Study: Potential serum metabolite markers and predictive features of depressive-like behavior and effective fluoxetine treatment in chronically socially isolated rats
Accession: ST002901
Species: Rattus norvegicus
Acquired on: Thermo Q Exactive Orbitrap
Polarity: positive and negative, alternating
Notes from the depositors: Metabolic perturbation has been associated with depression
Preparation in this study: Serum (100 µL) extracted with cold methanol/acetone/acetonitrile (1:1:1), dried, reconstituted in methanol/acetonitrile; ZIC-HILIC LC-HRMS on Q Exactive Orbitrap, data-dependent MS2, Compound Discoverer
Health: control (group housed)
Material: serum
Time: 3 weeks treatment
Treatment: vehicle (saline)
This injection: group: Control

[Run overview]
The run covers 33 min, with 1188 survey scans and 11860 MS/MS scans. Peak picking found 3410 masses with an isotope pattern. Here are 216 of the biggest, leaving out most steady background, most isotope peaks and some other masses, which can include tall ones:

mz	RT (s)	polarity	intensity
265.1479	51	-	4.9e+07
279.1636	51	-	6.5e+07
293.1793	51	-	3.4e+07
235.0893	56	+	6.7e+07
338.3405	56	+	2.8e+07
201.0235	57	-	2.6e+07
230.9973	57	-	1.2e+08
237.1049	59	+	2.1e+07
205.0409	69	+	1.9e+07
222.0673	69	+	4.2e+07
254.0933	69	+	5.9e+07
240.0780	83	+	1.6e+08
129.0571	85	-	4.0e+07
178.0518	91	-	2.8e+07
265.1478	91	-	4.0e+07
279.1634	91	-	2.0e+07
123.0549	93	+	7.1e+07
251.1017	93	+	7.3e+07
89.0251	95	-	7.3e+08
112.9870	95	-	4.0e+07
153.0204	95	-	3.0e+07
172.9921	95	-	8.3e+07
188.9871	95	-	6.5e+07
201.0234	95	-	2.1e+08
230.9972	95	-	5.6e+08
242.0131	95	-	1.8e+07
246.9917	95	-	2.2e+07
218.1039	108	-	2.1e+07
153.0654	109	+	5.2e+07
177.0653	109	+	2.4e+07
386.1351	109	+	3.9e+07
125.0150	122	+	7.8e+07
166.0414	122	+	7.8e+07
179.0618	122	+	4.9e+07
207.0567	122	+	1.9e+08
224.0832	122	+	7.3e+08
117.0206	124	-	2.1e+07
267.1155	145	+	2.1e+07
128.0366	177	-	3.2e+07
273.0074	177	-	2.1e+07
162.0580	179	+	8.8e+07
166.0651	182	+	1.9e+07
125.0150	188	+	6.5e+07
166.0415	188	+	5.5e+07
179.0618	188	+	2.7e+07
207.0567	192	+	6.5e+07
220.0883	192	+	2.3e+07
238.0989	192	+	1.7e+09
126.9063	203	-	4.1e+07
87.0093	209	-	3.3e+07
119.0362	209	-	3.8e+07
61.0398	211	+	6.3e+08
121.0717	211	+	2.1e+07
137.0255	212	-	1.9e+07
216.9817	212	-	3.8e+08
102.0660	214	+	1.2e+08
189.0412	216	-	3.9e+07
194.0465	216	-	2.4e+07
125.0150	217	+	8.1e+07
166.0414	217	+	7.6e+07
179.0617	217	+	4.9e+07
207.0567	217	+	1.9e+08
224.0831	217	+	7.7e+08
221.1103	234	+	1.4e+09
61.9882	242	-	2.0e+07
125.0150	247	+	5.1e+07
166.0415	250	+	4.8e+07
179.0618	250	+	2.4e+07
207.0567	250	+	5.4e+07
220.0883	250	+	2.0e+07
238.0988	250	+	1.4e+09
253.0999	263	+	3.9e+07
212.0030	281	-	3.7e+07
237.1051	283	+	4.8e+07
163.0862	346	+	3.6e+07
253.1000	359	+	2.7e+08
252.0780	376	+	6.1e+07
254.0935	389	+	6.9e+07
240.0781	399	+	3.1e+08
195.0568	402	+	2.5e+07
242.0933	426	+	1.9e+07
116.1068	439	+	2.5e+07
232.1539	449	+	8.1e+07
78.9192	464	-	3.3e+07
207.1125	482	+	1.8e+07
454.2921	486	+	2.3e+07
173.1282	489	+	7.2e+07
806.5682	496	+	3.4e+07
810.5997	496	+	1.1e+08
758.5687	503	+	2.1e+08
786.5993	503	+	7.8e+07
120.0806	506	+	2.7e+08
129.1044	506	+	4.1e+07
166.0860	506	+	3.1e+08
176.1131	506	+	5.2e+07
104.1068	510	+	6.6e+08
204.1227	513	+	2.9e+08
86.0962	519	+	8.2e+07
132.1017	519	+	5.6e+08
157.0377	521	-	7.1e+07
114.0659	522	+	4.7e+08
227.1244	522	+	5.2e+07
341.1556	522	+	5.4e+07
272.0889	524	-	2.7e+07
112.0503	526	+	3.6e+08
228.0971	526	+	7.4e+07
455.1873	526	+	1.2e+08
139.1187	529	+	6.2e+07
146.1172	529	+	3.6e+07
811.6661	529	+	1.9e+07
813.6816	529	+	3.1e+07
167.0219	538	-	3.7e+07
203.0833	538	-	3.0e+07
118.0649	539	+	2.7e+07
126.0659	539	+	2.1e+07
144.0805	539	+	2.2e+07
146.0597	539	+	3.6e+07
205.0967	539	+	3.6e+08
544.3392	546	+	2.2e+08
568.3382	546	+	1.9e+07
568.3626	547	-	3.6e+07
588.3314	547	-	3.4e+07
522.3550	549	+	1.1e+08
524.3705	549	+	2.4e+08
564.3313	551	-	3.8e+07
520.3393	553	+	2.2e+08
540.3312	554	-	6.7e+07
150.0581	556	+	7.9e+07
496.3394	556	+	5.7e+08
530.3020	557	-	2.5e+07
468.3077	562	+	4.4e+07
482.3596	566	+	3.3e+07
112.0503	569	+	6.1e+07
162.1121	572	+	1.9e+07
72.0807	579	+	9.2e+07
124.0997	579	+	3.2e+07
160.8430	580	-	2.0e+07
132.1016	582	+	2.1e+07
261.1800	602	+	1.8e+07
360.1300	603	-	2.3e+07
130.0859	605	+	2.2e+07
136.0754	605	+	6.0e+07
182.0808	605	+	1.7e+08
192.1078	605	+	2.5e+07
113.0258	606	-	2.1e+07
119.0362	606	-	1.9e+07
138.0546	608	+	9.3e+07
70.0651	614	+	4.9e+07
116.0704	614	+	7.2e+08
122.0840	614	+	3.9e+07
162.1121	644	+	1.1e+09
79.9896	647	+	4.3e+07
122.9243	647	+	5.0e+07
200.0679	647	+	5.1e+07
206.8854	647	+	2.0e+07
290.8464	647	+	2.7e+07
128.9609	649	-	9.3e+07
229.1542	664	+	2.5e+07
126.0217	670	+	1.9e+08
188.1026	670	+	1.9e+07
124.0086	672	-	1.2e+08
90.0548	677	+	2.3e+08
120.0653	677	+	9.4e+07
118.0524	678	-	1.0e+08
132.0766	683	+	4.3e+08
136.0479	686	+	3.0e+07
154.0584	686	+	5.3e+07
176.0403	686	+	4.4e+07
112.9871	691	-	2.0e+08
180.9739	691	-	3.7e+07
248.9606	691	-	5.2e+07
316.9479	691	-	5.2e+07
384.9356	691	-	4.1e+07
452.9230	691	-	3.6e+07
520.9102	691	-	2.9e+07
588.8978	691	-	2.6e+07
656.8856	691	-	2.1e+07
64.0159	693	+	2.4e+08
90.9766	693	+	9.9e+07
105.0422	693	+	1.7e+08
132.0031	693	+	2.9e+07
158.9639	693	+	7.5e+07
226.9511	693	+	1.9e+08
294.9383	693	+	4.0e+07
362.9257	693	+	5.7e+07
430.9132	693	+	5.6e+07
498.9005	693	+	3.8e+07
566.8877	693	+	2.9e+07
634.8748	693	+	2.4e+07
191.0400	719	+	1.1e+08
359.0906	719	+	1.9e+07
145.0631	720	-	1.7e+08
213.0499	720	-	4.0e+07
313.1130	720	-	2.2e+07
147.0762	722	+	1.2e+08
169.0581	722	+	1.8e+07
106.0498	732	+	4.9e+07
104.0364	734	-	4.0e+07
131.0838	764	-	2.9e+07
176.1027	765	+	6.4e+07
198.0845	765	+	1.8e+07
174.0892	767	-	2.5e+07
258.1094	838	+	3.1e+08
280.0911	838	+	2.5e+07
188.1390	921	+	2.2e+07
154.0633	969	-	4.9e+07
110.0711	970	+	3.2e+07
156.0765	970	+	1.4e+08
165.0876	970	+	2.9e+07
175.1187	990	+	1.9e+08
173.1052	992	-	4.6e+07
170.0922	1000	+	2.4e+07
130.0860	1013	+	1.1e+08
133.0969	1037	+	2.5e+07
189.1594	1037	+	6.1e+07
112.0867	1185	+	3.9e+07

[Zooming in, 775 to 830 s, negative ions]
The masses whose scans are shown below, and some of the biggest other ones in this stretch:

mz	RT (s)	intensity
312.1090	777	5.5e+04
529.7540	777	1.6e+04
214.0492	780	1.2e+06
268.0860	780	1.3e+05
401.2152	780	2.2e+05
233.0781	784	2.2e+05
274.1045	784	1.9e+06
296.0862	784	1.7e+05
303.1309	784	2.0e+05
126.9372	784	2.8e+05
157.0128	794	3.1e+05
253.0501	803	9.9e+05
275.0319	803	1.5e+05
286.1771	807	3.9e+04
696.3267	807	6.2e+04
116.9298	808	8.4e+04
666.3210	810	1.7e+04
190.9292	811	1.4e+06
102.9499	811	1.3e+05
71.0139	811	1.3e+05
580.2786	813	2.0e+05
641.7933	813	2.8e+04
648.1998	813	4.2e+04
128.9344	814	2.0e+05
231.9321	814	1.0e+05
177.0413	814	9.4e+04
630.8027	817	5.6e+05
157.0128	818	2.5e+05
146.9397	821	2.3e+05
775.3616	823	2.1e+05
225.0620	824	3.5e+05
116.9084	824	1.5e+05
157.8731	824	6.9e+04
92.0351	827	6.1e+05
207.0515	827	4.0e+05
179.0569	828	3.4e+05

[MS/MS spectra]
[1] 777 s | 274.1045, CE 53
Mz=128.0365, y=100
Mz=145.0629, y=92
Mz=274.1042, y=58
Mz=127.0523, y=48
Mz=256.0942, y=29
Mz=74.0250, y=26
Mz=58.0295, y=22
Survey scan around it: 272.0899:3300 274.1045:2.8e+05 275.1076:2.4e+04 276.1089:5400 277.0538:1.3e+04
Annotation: Composition C10H16N3O6-; not identified further. Class: Carboxylic acids and derivatives.
Peak formulas, by exact mass: 58.0295 = C2H4NO-; 74.0250 = C2H4NO2-; 127.0523 = C5H7N2O2- (C5H9NO4 lost); 128.0365 = C5H6NO3- (C5H10N2O3 lost); 145.0629 = C5H9N2O3- (C5H7NO3 lost); 256.0942 = C10H14N3O5- (H2O lost); 274.1042 = C10H16N3O6- precursor

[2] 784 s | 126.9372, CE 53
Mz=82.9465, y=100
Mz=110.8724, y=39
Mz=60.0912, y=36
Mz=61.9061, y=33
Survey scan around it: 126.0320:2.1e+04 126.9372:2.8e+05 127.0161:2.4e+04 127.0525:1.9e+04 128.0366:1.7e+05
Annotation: Likely inorganic or metal-containing ion.

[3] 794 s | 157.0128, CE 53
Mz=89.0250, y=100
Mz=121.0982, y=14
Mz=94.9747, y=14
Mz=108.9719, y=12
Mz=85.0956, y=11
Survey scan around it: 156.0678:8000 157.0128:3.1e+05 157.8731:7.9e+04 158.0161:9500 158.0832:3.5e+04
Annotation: No confident formula. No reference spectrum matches.

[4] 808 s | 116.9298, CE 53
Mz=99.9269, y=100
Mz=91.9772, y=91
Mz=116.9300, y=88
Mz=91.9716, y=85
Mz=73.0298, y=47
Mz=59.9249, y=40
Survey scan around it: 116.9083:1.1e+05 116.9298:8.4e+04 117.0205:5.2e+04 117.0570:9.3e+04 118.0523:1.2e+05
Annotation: Likely inorganic or metal-containing ion. The spectrum may be mixed.

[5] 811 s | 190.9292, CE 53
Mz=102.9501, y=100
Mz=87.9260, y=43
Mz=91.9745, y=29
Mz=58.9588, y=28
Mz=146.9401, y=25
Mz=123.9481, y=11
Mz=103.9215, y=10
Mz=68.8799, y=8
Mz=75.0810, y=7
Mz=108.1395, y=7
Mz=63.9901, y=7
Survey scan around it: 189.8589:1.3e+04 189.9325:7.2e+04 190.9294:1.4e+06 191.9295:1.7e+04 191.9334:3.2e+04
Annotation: Likely inorganic or metal-containing ion.

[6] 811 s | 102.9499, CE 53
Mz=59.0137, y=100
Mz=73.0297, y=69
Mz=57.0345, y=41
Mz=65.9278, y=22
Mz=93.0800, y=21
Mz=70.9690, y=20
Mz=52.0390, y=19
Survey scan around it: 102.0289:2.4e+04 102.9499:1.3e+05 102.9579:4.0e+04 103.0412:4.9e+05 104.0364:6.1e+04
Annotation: No confident formula. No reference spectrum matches. The spectrum may be mixed.

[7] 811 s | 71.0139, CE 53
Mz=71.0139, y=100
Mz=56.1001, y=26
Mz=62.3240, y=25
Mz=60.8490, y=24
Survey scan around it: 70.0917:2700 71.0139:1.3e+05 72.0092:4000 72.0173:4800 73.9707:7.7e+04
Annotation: Best ion formula, uncertain: C3H3O2-. This ion alone may not settle the call.

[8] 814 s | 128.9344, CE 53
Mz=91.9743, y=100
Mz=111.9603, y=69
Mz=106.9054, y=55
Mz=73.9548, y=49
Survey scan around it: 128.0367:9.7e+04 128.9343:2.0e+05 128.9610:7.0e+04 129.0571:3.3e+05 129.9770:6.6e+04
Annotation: Likely inorganic or metal-containing ion. The spectrum may be mixed.

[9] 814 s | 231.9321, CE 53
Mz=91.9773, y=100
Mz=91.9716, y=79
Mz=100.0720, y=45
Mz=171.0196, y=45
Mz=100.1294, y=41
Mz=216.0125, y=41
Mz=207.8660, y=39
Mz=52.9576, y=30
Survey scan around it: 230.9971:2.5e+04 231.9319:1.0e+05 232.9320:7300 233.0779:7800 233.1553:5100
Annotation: Likely inorganic or metal-containing ion. This scan alone may not settle the call.

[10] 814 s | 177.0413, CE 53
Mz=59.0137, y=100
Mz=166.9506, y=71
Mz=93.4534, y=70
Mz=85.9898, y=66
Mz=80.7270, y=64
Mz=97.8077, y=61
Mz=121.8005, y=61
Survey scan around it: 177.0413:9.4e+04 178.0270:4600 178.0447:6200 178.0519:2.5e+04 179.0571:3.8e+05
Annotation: Best ion formula, uncertain: C7H5N4O2-. Some main peaks are unassigned, so the spectrum may be mixed.

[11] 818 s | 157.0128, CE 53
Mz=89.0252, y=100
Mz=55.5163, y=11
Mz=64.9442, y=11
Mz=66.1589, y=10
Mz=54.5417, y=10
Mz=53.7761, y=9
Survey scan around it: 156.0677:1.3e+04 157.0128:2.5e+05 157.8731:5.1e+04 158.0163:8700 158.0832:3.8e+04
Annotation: Best ion formula, uncertain: C5H2N4NaO-. This ion alone may not settle the call. Some main peaks are unassigned, so the spectrum may be mixed.

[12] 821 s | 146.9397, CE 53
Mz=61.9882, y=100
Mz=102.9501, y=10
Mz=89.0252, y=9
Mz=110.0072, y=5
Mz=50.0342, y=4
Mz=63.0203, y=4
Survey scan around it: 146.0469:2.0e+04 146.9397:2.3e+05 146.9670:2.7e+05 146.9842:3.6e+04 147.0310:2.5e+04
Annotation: Likely inorganic or metal-containing ion. This scan alone may not settle the call. The spectrum may be mixed.

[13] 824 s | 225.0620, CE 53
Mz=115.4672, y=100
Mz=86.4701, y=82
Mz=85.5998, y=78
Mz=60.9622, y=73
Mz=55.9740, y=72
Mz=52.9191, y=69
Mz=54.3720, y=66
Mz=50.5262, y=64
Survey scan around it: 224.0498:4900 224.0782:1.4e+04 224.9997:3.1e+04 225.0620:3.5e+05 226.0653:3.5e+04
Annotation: Best ion formula, uncertain: C8H9N4O4-. This ion alone may not settle the call. Some main peaks are unassigned, so the spectrum may be mixed.

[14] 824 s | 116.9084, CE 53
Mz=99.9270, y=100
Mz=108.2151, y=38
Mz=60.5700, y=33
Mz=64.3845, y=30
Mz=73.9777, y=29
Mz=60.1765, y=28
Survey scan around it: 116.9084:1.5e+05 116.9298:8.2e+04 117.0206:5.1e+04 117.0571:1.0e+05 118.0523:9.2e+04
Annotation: Likely inorganic or metal-containing ion. This scan alone may not settle the call. The spectrum may be mixed.

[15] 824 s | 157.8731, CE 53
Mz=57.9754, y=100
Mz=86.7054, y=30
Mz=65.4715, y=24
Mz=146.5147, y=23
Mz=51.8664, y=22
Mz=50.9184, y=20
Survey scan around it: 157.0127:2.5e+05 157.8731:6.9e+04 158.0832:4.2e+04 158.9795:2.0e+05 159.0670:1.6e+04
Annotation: Likely inorganic or metal-containing ion. This scan alone may not settle the call.

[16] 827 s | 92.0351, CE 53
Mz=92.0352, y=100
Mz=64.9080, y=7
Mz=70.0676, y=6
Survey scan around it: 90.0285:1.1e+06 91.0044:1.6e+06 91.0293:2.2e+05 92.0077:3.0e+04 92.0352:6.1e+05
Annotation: Composition C2H6NO3-; not identified further. This scan alone may not settle the call.

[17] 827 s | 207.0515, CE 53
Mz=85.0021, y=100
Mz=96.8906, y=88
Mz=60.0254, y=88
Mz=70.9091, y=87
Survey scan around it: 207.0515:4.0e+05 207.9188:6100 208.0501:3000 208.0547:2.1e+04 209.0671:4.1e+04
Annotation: Best ion formula, uncertain: C7H11O7-. This scan alone may not settle the call. Some main peaks are unassigned, so the spectrum may be mixed.

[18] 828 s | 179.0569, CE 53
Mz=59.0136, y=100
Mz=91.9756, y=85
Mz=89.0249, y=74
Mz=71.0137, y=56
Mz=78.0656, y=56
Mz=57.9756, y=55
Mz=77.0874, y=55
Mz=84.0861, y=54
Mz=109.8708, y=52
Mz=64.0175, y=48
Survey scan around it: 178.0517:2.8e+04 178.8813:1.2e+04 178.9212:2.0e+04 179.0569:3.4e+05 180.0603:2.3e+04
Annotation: Best ion formula, uncertain: C7H7N4O2-. Some main peaks are unassigned, so the spectrum may be mixed.

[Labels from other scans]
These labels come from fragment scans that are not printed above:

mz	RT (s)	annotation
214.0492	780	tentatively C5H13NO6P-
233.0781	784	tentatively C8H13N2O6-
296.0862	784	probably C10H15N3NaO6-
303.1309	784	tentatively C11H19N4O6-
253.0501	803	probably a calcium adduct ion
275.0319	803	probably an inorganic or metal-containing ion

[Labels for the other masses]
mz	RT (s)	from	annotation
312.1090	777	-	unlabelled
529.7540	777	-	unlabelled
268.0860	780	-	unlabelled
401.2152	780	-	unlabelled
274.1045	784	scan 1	C10H16N3O6-
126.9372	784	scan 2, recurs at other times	probably an inorganic or metal-containing ion (perhaps background, or a peak's tail)
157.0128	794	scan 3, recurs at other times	unlabelled (perhaps background, or a peak's tail)
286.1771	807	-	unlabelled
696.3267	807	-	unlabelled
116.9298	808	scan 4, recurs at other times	probably an inorganic or metal-containing ion (perhaps background, or a peak's tail)
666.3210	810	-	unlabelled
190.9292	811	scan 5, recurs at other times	probably an inorganic or metal-containing ion (perhaps background, or a peak's tail)
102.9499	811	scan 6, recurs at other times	unlabelled (perhaps background, or a peak's tail)
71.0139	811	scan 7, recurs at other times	tentatively C3H3O2- (perhaps background, or a peak's tail)
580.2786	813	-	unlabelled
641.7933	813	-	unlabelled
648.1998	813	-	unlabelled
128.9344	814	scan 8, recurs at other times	probably an inorganic or metal-containing ion (perhaps background, or a peak's tail)
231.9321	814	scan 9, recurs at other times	probably an inorganic or metal-containing ion (perhaps background, or a peak's tail)
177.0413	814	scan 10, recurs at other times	tentatively C7H5N4O2- (the spectrum may be mixed) (perhaps background, or a peak's tail)
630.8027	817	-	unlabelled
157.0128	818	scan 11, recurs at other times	tentatively C5H2N4NaO- (the spectrum may be mixed) (perhaps background, or a peak's tail)
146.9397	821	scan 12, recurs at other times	probably an inorganic or metal-containing ion (perhaps background, or a peak's tail)
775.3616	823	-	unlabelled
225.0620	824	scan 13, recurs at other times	tentatively C8H9N4O4- (the spectrum may be mixed) (perhaps background, or a peak's tail)
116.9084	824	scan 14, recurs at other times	probably an inorganic or metal-containing ion (perhaps background, or a peak's tail)
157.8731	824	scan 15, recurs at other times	probably an inorganic or metal-containing ion (perhaps background, or a peak's tail)
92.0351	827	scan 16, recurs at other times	probably C2H6NO3- (perhaps background, or a peak's tail)
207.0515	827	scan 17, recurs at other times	tentatively C7H11O7- (the spectrum may be mixed) (perhaps background, or a peak's tail)
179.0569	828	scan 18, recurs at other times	tentatively C7H7N4O2- (the spectrum may be mixed) (perhaps background, or a peak's tail)